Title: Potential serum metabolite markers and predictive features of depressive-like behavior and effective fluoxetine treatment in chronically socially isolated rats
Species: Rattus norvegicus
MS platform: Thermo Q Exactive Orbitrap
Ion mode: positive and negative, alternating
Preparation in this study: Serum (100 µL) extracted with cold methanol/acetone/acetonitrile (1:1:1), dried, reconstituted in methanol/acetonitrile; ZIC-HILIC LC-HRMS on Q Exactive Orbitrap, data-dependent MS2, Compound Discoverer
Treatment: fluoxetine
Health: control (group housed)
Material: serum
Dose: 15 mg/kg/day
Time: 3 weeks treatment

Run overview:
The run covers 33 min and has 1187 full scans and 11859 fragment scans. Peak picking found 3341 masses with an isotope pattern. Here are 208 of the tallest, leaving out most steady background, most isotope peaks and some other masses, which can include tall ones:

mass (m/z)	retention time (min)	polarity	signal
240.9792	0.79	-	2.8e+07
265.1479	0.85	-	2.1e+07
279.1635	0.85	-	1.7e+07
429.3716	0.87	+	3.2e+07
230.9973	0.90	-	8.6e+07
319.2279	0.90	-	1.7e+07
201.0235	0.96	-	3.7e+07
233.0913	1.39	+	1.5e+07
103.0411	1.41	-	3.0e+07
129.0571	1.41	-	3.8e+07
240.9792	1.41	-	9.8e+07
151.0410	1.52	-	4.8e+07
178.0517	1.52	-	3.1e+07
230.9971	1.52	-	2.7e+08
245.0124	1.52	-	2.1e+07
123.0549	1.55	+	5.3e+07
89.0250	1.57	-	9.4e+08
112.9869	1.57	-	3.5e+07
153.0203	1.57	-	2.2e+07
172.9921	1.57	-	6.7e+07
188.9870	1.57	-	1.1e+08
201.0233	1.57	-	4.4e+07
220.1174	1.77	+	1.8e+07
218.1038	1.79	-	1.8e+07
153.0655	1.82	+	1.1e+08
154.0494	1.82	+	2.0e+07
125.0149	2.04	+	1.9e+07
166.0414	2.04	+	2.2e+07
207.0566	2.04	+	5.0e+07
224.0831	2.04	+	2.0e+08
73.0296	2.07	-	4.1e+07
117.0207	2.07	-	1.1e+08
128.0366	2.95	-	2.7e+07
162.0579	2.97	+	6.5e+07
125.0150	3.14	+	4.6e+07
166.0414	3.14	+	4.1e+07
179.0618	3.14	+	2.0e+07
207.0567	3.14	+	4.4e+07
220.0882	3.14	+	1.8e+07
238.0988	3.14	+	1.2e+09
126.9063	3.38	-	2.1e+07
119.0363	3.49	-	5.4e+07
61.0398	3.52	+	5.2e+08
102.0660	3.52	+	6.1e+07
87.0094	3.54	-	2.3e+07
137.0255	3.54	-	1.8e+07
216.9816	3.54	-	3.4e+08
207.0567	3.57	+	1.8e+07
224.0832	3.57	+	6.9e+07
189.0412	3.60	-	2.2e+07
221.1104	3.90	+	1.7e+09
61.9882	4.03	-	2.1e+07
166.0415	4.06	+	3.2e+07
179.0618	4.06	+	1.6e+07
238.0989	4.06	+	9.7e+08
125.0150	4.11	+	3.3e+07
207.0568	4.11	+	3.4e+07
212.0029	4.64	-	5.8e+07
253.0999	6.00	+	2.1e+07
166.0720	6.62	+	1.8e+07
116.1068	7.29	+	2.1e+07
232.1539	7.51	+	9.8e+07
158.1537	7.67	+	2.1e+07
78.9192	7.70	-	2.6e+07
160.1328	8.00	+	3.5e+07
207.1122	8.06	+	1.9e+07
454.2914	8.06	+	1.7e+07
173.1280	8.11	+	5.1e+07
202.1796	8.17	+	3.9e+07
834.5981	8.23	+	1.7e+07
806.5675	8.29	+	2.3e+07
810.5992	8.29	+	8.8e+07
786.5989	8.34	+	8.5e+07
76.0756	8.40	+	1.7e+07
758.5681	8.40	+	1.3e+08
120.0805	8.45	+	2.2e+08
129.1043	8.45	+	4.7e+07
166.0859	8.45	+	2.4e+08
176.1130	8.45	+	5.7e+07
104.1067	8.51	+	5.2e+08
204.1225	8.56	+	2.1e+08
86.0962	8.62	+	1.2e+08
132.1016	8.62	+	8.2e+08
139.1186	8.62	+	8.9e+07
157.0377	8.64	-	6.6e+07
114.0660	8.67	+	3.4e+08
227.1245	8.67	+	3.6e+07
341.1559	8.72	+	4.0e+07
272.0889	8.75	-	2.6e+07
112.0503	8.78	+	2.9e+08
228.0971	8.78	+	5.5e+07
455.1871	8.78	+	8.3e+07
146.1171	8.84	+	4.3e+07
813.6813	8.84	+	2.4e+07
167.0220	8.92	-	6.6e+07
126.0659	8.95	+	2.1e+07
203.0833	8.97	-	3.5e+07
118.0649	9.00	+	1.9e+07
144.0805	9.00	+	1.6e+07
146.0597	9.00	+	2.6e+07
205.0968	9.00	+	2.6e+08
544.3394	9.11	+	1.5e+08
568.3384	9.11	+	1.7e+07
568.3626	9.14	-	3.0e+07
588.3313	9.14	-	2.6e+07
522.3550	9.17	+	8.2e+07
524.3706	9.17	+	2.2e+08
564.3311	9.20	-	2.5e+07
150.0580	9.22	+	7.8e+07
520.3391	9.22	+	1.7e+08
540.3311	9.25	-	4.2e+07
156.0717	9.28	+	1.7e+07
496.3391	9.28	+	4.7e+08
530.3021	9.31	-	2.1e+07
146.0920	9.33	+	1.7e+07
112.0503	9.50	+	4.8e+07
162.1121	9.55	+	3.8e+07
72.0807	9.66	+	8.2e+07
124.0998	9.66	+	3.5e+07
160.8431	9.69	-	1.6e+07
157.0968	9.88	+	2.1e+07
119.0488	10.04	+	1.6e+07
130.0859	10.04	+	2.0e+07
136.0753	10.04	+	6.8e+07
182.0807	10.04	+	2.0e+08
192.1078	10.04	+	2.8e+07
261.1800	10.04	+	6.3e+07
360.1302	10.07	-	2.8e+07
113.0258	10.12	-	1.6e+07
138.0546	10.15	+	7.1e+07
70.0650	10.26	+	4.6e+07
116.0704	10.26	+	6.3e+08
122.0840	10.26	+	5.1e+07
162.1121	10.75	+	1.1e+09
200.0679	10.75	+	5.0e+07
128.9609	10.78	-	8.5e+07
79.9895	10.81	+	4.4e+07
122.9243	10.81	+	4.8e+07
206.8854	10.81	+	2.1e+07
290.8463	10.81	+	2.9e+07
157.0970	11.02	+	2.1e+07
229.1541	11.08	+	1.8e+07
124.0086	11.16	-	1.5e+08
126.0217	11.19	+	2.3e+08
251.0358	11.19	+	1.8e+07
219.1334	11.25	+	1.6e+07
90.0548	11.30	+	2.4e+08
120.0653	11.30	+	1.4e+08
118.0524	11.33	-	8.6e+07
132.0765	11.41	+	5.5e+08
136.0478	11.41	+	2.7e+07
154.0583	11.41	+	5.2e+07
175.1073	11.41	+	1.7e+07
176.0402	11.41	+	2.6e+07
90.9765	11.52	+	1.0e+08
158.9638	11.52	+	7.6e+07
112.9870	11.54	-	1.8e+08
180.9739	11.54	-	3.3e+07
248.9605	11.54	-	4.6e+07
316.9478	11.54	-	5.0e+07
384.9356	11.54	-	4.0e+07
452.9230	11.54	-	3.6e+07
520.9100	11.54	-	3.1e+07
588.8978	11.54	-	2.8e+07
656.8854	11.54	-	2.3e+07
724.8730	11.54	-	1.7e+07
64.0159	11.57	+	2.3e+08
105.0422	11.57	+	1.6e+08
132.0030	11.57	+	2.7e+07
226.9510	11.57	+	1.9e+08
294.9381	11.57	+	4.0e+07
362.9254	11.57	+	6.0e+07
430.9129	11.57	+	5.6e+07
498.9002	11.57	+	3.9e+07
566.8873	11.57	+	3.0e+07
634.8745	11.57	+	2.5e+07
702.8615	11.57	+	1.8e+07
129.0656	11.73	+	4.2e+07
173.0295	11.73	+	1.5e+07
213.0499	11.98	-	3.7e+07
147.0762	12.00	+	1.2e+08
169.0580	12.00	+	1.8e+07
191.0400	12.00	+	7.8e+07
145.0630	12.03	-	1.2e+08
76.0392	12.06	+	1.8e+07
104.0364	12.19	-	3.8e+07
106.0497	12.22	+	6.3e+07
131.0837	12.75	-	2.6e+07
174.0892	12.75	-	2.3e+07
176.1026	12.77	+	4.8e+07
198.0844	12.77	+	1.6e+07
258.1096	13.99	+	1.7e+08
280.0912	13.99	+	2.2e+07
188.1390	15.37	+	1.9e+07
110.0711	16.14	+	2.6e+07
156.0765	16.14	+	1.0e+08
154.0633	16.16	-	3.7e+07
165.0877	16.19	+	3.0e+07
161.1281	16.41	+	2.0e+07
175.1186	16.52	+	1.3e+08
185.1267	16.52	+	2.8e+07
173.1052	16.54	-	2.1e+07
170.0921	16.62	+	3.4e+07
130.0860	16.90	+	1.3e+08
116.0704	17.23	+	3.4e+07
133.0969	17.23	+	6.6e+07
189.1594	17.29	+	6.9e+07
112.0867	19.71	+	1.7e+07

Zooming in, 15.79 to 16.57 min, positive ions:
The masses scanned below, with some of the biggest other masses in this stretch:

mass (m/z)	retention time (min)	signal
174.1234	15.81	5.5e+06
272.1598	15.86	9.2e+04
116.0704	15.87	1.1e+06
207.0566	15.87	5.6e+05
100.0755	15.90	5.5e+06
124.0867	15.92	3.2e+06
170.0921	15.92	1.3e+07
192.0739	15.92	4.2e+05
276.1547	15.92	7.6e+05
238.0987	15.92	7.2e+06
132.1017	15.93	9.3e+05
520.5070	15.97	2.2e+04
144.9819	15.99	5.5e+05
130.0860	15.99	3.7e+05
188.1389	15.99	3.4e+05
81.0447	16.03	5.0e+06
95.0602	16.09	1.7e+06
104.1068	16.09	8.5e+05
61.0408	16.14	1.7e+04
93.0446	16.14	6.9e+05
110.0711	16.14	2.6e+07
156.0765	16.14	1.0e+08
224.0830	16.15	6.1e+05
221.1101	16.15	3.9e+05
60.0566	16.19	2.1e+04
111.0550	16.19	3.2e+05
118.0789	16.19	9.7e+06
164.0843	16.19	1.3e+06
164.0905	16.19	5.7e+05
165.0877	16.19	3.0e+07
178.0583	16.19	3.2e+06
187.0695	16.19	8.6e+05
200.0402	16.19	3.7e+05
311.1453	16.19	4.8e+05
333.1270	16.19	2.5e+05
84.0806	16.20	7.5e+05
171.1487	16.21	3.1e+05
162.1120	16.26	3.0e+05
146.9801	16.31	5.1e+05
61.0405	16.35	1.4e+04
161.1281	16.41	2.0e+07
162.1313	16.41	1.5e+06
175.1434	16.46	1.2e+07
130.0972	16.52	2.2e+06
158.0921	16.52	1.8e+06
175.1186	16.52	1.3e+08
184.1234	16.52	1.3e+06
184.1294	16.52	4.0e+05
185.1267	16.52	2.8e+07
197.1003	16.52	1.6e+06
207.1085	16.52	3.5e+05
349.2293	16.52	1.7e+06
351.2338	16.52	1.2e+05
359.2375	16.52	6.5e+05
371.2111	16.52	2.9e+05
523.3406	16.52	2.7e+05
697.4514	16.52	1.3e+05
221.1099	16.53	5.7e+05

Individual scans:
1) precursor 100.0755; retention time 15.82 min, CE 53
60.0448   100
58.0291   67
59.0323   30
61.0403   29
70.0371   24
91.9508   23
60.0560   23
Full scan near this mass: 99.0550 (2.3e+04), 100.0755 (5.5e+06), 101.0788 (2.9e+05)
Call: Composition C5H10NO+; not identified further. (p = 1.00).
Peak formulas, by exact mass:
- 58.0291 C2H4NO+
- 60.0448 C2H6NO+

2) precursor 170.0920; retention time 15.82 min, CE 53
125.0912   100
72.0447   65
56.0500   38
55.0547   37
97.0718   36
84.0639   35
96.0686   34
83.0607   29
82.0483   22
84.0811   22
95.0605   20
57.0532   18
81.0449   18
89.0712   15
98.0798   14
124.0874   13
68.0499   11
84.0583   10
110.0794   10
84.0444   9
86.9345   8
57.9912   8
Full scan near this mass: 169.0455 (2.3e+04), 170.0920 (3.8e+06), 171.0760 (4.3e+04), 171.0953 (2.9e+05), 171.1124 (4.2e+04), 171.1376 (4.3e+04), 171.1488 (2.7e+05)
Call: C7H12N3O2+; most likely C7H11N3O2 as [M+H]+. No structure assigned. (p = 0.80). Likely class: Carboxylic acids and derivatives.
Chance of each structure:
- 1-Methyl-L-histidine, Cn1cnc(CC(N)C(=O)O)c1 as [M+H]+, p=38%
- 3-methylhistidine, C[n+]1c[nH]cc1CC(N)C(=O)O as [M+H]+, p=7%
- N-Methylhistidine, CNC(Cc1cnc[nH]1)C(=O)O as [M+H]+, p=3%
- none of these, p=52%
Peak formulas, by exact mass:
- 55.0547 C4H7+
- 56.0500 C3H6N+
- 68.0499 C4H6N+
- 72.0447 C3H6NO+
- 81.0449 C4H5N2+
- 83.0607 C4H7N2+
- 84.0444 C4H6NO+
- 84.0811 C5H10N+
- 89.0712 C3H9N2O+
- 95.0605 C5H7N2+
- 124.0874 C6H10N3+

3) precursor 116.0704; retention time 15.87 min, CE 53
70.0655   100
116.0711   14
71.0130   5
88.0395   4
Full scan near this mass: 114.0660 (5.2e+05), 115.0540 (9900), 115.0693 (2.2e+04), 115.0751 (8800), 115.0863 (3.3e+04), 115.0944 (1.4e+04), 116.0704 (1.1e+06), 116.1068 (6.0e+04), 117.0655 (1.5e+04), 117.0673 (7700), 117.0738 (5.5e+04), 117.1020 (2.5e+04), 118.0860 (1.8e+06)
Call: C5H10NO2+; most likely C5H9NO2 as [M+H]+. No structure assigned. (p = 0.88). Likely class: Carboxylic acids and derivatives.
Chance of each structure for C5H9NO2 [M+H]+:
- Proline, O=C(O)C1CCCN1, p=41%
- none of these, p=59%
Peak formulas, by exact mass:
- 70.0655 C4H8N+
- 71.0130 C3H3O2+
- 116.0711 C5H10NO2+ precursor

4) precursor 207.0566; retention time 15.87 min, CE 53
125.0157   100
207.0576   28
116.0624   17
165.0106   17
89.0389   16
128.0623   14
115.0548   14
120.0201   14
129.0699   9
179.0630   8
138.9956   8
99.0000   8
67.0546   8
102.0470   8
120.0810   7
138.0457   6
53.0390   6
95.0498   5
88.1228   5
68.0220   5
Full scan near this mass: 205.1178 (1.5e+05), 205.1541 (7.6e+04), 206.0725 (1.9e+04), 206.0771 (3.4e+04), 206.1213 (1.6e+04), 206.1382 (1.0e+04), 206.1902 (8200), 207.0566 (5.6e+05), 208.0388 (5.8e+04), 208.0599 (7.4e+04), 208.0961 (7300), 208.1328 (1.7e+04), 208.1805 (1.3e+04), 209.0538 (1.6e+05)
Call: Composition C12H12ClO+; not identified further. (p = 0.99).
Peak formulas, by exact mass:
- 53.0390 C4H5+
- 67.0546 C5H7+
- 89.0389 C7H5+
- 95.0498 C6H7O+
- 99.0000 C5H4Cl+
- 115.0548 C9H7+
- 116.0624 C9H8+•
- 125.0157 C7H6Cl+
- 128.0623 C10H8+•
- 129.0699 C10H9+
- 138.9956 C7H4ClO+
- 165.0106 C9H6ClO+
- 179.0630 C11H12Cl+
- 207.0576 C12H12ClO+ precursor

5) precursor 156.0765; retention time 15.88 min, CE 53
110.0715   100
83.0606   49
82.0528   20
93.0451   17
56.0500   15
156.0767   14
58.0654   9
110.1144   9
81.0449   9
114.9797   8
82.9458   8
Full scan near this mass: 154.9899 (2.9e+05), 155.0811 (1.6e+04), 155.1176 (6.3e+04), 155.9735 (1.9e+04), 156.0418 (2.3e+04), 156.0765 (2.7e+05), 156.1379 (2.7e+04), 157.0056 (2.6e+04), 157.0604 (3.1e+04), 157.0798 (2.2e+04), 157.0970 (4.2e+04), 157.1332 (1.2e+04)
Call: Putatively histidine (C6H9N3O2, [M+H]+): NC(Cc1cnc[nH]1)C(=O)O. Belongs to Organic acids and derivatives > Carboxylic acids and derivatives.
Peak formulas, by exact mass:
- 56.0500 C3H6N+
- 83.0606 C4H7N2+ from *Cc1cnc[nH]1
- 93.0451 C5H5N2+
- 110.0715 C5H8N3+ histidine immonium
- 156.0767 C6H10N3O2+ precursor

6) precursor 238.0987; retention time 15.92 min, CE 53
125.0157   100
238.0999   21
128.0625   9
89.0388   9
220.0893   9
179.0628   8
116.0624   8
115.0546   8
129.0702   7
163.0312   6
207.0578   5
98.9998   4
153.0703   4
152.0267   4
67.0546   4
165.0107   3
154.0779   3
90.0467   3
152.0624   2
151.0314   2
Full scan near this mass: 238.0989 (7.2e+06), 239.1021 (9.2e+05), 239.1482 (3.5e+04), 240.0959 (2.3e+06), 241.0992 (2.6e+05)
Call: Neutral formula C13H16ClNO ([M+H]+); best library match Ketamine, SMILES CNC1(c2ccccc2Cl)CCCCC1=O. A positional isomer or stereoisomer could give the same spectrum. Compound class: Benzene and substituted derivatives.
Peak formulas, by exact mass:
- 67.0546 C5H7+
- 89.0388 C7H5+
- 98.9998 C5H4Cl+
- 115.0546 C9H7+
- 125.0157 C7H6Cl+ chlorobenzyl
- 129.0702 C10H9+
- 151.0314 C9H8Cl+
- 152.0267 C8H7ClN+
- 163.0312 C10H8Cl+
- 165.0107 C9H6ClO+
- 238.0999 C13H17ClNO+ precursor

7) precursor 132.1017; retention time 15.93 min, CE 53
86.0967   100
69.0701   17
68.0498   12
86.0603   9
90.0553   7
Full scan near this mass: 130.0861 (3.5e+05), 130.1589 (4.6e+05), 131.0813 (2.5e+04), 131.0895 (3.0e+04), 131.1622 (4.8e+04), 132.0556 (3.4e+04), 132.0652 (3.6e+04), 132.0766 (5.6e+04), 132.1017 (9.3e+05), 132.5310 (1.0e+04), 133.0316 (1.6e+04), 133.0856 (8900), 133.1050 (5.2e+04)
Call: C6H14NO2+; most likely C6H13NO2 as [M+H]+. No structure assigned. (p = 0.89). Likely class: Carboxylic acids and derivatives.
Chance of each structure for C6H13NO2 [M+H]+:
- Leucine, CC(C)CC(N)C(=O)O, p=27%
- Norleucine, CCCCC(N)C(=O)O, p=4%
- none of these, p=69%
Peak formulas, by exact mass:
- 68.0498 C4H6N+
- 69.0701 C5H9+
- 86.0603 C4H8NO+
- 86.0967 C5H12N+
- 90.0553 C3H8NO2+

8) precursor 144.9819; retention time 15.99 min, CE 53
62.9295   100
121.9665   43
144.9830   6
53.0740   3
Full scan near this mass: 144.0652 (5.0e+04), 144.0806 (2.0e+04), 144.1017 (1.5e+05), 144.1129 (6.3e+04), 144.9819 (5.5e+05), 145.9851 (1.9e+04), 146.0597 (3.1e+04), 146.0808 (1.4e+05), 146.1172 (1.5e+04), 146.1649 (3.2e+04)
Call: Reads as inorganic or metal-containing ion. A better scan would help confirm this. (p = 0.78)

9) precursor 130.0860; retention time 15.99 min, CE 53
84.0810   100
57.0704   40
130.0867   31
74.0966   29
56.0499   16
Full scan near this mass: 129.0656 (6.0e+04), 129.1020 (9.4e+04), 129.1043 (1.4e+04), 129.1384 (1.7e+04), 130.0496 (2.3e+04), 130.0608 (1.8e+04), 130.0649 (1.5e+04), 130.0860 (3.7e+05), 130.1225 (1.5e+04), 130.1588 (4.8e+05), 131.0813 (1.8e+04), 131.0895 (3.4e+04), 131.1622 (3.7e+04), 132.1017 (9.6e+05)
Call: C6H12NO2+; most likely C6H11NO2 as [M+H]+. No structure assigned. (p = 0.99). Likely class: Carboxylic acids and derivatives.
Peak formulas, by exact mass:
- 56.0499 C3H6N+
- 57.0704 C4H9+
- 74.0966 C4H12N+
- 84.0810 C5H10N+
- 130.0867 C6H12NO2+ precursor

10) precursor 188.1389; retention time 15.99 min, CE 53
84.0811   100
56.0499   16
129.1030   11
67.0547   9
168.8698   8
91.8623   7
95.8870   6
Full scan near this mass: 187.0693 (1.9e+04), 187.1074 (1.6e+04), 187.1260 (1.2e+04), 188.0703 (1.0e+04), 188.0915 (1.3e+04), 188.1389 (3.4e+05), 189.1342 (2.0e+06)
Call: C8H18N3O2+; most likely C8H17N3O2 as [M+H]+. No structure assigned. (p = 0.86). Likely class: Carboxylic acids and derivatives.
Peak formulas, by exact mass:
- 56.0499 C3H6N+
- 67.0547 C5H7+
- 84.0811 C5H10N+
- 129.1030 C6H13N2O+

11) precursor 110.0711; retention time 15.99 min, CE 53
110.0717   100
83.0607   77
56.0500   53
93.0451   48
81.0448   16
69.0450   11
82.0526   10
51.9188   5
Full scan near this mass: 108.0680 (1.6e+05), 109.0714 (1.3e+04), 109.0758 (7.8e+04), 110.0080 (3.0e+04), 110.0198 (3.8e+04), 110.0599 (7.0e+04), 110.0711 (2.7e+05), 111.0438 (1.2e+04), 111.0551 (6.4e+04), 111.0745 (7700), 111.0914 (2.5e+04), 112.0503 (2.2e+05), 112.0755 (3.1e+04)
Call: Composition C5H8N3+; not identified further. Possibly formed in the source. (p = 1.00).
Peak formulas, by exact mass:
- 56.0500 C3H6N+
- 69.0450 C3H5N2+
- 81.0448 C4H5N2+
- 83.0607 C4H7N2+
- 93.0451 C5H5N2+
- 110.0717 C5H8N3+ precursor

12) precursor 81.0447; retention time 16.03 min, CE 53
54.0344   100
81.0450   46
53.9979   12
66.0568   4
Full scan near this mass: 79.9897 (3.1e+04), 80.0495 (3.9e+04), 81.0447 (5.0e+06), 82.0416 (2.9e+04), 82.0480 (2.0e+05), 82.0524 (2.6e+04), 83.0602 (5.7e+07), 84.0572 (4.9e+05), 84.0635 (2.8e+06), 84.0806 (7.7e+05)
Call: C4H5N2+; most likely C4H4N2 as [M+H]+. No structure assigned. (p = 0.90).
Chance of each structure for C4H4N2 [M+H]+:
- Pyrimidine, c1cncnc1, p=37%
- Pyrazine, c1cnccn1, p=20%
- Pyridazine, c1ccnnc1, p=6%
- none of these, p=37%
Peak formulas, by exact mass:
- 54.0344 C3H4N+
- 81.0450 C4H5N2+ precursor

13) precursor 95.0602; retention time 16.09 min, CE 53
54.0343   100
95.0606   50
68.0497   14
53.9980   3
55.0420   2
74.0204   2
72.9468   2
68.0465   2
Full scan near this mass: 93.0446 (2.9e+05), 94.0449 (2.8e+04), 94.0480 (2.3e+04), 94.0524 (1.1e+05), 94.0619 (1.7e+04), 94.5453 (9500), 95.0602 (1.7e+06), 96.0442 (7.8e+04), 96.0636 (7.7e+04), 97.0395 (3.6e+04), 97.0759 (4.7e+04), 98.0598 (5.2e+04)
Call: Composition C5H7N2+; not identified further. (p = 1.00).
Peak formulas, by exact mass:
- 54.0343 C3H4N+
- 68.0497 C4H6N+
- 95.0606 C5H7N2+ precursor

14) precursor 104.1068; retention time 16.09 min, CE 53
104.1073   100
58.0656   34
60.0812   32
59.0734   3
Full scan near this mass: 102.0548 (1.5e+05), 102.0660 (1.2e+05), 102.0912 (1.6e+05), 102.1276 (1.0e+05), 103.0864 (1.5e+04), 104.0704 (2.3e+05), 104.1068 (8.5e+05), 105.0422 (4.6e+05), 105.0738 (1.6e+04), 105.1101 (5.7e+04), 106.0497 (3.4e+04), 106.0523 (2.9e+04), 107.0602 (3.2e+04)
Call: C5H14NO, seen as [M]+; assigned to Choline, C[N+](C)(C)CCO. (p = 0.92). Likely class: Organonitrogen compounds.
Chance of each structure for C5H14NO [M]+:
- Choline, C[N+](C)(C)CCO, p=92%
- none of these, p=8%
Peak formulas, by exact mass:
- 58.0656 C3H8N+ dimethyliminium
- 60.0812 C3H10N+ protonated trimethylamine
- 104.1073 C5H14NO+ precursor

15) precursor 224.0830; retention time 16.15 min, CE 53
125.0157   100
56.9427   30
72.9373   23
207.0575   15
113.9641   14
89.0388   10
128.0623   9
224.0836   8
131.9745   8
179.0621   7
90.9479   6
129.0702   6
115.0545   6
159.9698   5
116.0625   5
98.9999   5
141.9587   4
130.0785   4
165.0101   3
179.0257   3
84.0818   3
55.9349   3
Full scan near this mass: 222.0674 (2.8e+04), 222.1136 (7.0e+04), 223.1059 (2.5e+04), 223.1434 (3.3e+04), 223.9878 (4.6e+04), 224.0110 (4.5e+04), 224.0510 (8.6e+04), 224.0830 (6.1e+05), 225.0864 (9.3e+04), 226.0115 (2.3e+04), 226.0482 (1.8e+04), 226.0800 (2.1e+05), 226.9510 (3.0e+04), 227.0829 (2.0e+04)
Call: Composition C12H15ClNO+; not identified further. (p = 1.00). Likely class: Benzene and substituted derivatives.
Peak formulas, by exact mass:
- 89.0388 C7H5+
- 98.9999 C5H4Cl+
- 115.0545 C9H7+
- 125.0157 C7H6Cl+
- 129.0702 C10H9+
- 179.0621 C11H12Cl+
- 207.0575 C12H12ClO+
- 224.0836 C12H15ClNO+ precursor

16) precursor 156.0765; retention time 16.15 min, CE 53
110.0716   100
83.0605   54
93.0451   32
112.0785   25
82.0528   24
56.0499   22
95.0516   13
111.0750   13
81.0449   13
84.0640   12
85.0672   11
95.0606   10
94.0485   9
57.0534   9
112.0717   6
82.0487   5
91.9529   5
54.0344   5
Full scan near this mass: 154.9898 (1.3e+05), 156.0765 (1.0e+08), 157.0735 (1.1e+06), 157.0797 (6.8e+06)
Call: Formula C6H9N3O2, ion [M+H]+. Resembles histidine (NC(Cc1cnc[nH]1)C(=O)O) but not peak for peak; possibly an isomer. Class: Organic acids and derivatives / Carboxylic acids and derivatives.
Peak formulas, by exact mass:
- 54.0344 C3H4N+
- 56.0499 C3H6N+
- 81.0449 C4H5N2+
- 83.0605 C4H7N2+
- 93.0451 C5H5N2+
- 95.0606 C5H7N2+
- 110.0716 C5H8N3+

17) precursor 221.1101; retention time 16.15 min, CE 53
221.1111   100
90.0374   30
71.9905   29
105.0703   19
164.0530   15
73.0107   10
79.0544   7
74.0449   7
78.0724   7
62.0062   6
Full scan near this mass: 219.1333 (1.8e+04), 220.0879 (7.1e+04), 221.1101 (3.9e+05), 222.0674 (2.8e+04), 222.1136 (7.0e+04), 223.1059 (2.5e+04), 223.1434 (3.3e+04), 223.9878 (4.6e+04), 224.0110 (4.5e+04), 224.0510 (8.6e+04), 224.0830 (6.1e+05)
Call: Formula C12H16N2S, ion [M+H]+. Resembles Xylazine (Cc1cccc(C)c1NC1=NCCCS1) but not peak for peak; possibly an isomer. Compound class: Benzenoids / Benzene and substituted derivatives.
Peak formulas, by exact mass:
- 62.0062 CH4NS+
- 71.9905 C2H2NS+
- 73.0107 C3H5S+
- 90.0374 C3H8NS+
- 105.0703 C8H9+
- 164.0530 C9H10NS+
- 221.1111 C12H17N2S+ precursor

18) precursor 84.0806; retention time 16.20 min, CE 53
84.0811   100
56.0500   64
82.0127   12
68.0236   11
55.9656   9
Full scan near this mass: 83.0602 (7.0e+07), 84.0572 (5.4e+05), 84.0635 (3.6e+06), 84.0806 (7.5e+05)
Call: Composition C5H10N+; not identified further. Possibly formed in the source. (p = 1.00).
Peak formulas, by exact mass:
- 56.0500 C3H6N+
- 84.0811 C5H10N+ precursor

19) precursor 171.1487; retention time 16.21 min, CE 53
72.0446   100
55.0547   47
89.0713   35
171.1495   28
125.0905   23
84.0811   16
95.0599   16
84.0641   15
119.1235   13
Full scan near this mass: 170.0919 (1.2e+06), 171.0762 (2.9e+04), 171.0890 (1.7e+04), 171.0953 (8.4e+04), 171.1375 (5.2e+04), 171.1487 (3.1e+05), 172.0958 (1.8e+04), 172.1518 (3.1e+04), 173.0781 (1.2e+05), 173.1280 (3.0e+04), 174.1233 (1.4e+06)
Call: C9H19N2O+; most likely C9H18N2O as [M+H]+. No structure assigned. (p = 0.96).
Peak formulas, by exact mass:
- 55.0547 C4H7+
- 72.0446 C3H6NO+
- 84.0811 C5H10N+
- 89.0713 C3H9N2O+
- 171.1495 C9H19N2O+ precursor

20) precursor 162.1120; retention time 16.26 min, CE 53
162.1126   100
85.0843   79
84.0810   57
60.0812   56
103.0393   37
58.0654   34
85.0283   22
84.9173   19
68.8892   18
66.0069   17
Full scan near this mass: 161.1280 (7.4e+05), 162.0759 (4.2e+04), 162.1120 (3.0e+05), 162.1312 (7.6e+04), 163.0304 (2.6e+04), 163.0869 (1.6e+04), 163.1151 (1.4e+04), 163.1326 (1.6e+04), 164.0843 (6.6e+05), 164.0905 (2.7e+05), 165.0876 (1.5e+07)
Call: Composition C7H16NO3+; not identified further. (p = 0.97).
Peak formulas, by exact mass:
- 58.0654 C3H8N+
- 60.0812 C3H10N+
- 84.0810 C5H10N+
- 85.0283 C4H5O2+
- 103.0393 C4H7O3+
- 162.1126 C7H16NO3+ precursor

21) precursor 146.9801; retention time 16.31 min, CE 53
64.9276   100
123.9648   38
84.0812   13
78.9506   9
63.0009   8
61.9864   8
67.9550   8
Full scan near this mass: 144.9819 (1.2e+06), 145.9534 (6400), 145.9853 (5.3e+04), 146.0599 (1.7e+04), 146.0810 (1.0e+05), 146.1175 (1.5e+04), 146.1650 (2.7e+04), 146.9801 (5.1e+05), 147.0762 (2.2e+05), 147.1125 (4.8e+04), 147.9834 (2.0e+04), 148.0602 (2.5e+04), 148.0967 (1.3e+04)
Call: Reads as inorganic or metal-containing ion. (p = 0.80)

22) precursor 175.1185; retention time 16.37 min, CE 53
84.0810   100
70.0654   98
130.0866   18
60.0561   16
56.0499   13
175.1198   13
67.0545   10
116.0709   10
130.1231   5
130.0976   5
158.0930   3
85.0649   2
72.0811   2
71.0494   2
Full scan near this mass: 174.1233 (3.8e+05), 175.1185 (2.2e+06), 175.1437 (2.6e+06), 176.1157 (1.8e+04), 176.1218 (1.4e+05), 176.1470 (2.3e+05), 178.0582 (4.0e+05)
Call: [M+H]+ of C6H14N4O2; best candidate, uncertain: Arginine, NC(N)=NCCCC(N)C(=O)O. A better scan would help confirm this. (p = 0.55) The spectrum may be mixed.
Chance of each structure for C6H14N4O2 [M+H]+:
- Arginine, NC(N)=NCCCC(N)C(=O)O, p=55%
- none of these, p=45%
Peak formulas, by exact mass:
- 56.0499 C3H6N+
- 70.0654 C4H8N+
- 84.0810 C5H10N+
- 116.0709 C5H10NO2+
- 130.0976 C5H12N3O+
- 175.1198 C6H15N4O2+ precursor

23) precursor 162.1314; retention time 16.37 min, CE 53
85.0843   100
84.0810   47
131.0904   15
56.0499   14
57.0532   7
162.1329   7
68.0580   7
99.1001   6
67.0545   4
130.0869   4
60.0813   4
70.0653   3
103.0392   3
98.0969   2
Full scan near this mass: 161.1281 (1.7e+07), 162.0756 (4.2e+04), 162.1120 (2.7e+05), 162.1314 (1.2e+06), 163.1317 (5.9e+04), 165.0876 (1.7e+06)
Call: Composition C7H17N2O2+; not identified further. What was isolated is the M+1 isotope of that ion.

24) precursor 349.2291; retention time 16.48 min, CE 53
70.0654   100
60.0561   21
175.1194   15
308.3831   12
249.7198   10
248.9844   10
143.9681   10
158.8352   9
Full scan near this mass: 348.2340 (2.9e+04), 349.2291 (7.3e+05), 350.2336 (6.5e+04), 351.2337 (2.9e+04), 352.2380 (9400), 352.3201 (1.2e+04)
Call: Comes out with scan 22, and the two masses fit one molecule, C6H14N4O2, as [M+H]+ there and [2M+H]+ here. Likely Arginine, NC(N)=NCCCC(N)C(=O)O (C6H14N4O2, [2M+H]+). (p = 0.76). Likely class: Carboxylic acids and derivatives. Another ion of the same compound would help confirm this.
Peak formulas, by exact mass:
- 70.0654 C4H8N+
- 175.1194 C6H15N4O2+

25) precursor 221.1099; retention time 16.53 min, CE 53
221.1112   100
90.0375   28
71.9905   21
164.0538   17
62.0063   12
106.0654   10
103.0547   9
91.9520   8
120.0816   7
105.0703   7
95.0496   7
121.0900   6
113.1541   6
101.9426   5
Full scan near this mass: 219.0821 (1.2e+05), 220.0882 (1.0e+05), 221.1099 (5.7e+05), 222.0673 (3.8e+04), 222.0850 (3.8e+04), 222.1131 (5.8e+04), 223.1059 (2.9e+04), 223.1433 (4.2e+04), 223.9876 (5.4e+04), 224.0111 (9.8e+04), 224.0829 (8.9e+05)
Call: [M+H]+ of C12H16N2S; best candidate, uncertain: Xylazine, Cc1cccc(C)c1NC1=NCCCS1. (p = 0.63). Likely class: Benzene and substituted derivatives.
Chance of each structure for C12H16N2S [M+H]+:
- Xylazine, Cc1cccc(C)c1NC1=NCCCS1, p=63%
- none of these, p=37%
Peak formulas, by exact mass:
- 62.0063 CH4NS+
- 71.9905 C2H2NS+
- 90.0375 C3H8NS+
- 103.0547 C8H7+
- 105.0703 C8H9+
- 106.0654 C7H8N+
- 120.0816 C8H10N+
- 164.0538 C9H10NS+
- 221.1112 C12H17N2S+ precursor

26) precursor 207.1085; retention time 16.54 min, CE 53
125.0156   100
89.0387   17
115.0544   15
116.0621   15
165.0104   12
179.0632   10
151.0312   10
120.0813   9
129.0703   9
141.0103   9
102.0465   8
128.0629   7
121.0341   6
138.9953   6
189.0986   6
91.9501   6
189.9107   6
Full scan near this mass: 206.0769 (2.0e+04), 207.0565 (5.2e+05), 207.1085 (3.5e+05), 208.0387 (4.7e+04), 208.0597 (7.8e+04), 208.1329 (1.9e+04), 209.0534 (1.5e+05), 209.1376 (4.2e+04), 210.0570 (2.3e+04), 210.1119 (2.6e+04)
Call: Unassigned. The spectrum may be mixed.

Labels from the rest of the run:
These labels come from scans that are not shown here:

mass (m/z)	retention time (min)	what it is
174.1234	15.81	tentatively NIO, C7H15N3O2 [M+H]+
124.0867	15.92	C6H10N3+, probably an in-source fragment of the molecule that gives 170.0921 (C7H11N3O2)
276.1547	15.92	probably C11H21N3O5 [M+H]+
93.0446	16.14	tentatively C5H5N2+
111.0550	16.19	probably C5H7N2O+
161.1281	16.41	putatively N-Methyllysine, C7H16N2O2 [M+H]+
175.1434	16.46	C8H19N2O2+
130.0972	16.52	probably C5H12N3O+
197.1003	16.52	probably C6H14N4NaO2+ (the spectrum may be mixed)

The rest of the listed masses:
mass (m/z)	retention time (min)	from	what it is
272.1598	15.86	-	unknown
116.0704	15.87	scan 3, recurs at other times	probably C5H9NO2 [M+H]+ (perhaps background, or a peak's tail)
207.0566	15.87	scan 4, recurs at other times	C12H12ClO+ (perhaps background, or a peak's tail)
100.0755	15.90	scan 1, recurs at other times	C5H10NO+ (perhaps background, or a peak's tail)
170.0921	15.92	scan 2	probably C7H11N3O2 [M+H]+
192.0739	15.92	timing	probably [M+Na]+ of the molecule that gives 170.0921 (C7H11N3O2)
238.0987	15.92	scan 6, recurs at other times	putatively Ketamine, C13H16ClNO [M+H]+ (perhaps background, or a peak's tail)
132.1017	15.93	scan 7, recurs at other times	probably C6H13NO2 [M+H]+ (perhaps background, or a peak's tail)
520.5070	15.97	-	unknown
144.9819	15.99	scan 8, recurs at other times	probably an inorganic or metal-containing ion (perhaps background, or a peak's tail)
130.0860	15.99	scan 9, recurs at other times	probably C6H11NO2 [M+H]+ (perhaps background, or a peak's tail)
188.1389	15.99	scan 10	probably C8H17N3O2 [M+H]+
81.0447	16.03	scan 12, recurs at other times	probably C4H4N2 [M+H]+ (perhaps background, or a peak's tail)
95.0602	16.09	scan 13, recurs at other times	C5H7N2+ (perhaps background, or a peak's tail)
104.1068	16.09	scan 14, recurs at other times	Choline, C5H14NO [M]+ (perhaps background, or a peak's tail)
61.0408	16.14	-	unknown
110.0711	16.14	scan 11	C5H8N3+
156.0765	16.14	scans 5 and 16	putatively histidine, C6H9N3O2 [M+H]+
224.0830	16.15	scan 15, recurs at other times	C12H15ClNO+ (perhaps background, or a peak's tail)
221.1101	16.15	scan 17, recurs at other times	tentatively Xylazine or an isomer, C12H16N2S [M+H]+ (perhaps background, or a peak's tail)
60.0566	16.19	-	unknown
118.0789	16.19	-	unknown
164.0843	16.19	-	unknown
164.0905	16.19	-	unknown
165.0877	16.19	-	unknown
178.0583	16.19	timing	probably [M+Na]+ of the molecule that gives 156.0765 (putatively histidine)
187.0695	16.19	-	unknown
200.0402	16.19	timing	probably [M+2Na-H]+ of the molecule that gives 156.0765 (putatively histidine)
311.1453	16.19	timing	probably [2M+H]+ of the molecule that gives 156.0765 (putatively histidine)
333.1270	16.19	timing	probably [2M+Na]+ of the molecule that gives 156.0765 (putatively histidine)
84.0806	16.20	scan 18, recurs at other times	C5H10N+ (perhaps background, or a peak's tail)
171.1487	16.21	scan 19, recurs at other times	probably C9H18N2O [M+H]+ (perhaps background, or a peak's tail)
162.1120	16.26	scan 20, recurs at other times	C7H16NO3+ (perhaps background, or a peak's tail)
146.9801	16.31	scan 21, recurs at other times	probably an inorganic or metal-containing ion (perhaps background, or a peak's tail)
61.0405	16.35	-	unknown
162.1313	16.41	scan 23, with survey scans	probably an isotope peak of 161.1281
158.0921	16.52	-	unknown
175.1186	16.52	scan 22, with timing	probably [M+H]+ of the molecule that gives 349.2293 (likely Arginine)
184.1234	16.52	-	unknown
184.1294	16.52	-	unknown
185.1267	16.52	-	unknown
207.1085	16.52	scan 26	unknown
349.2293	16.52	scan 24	likely Arginine, C6H14N4O2 [2M+H]+
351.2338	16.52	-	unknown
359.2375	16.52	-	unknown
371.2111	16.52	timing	probably [2M+Na]+ of the molecule that gives 349.2293 (likely Arginine)
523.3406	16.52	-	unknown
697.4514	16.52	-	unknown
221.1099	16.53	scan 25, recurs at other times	tentatively Xylazine, C12H16N2S [M+H]+ (perhaps background, or a peak's tail)

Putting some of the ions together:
- At 15.92 min, 3 masses probably come from one molecule, C7H11N3O2: 170.0921 [M+H]+, 192.0739 [M+Na]+ and 124.0867 fragment.
- At 16.14 min, 5 masses probably come from one molecule, putatively histidine (C6H9N3O2): 156.0765 [M+H]+, 178.0583 [M+Na]+, 200.0402 [M+2Na-H]+, 311.1453 [2M+H]+ and 333.1270 [2M+Na]+.
- At 16.52 min, 3 masses probably come from one molecule, likely Arginine (C6H14N4O2): 349.2293 [2M+H]+, 175.1186 [M+H]+ and 371.2111 [2M+Na]+.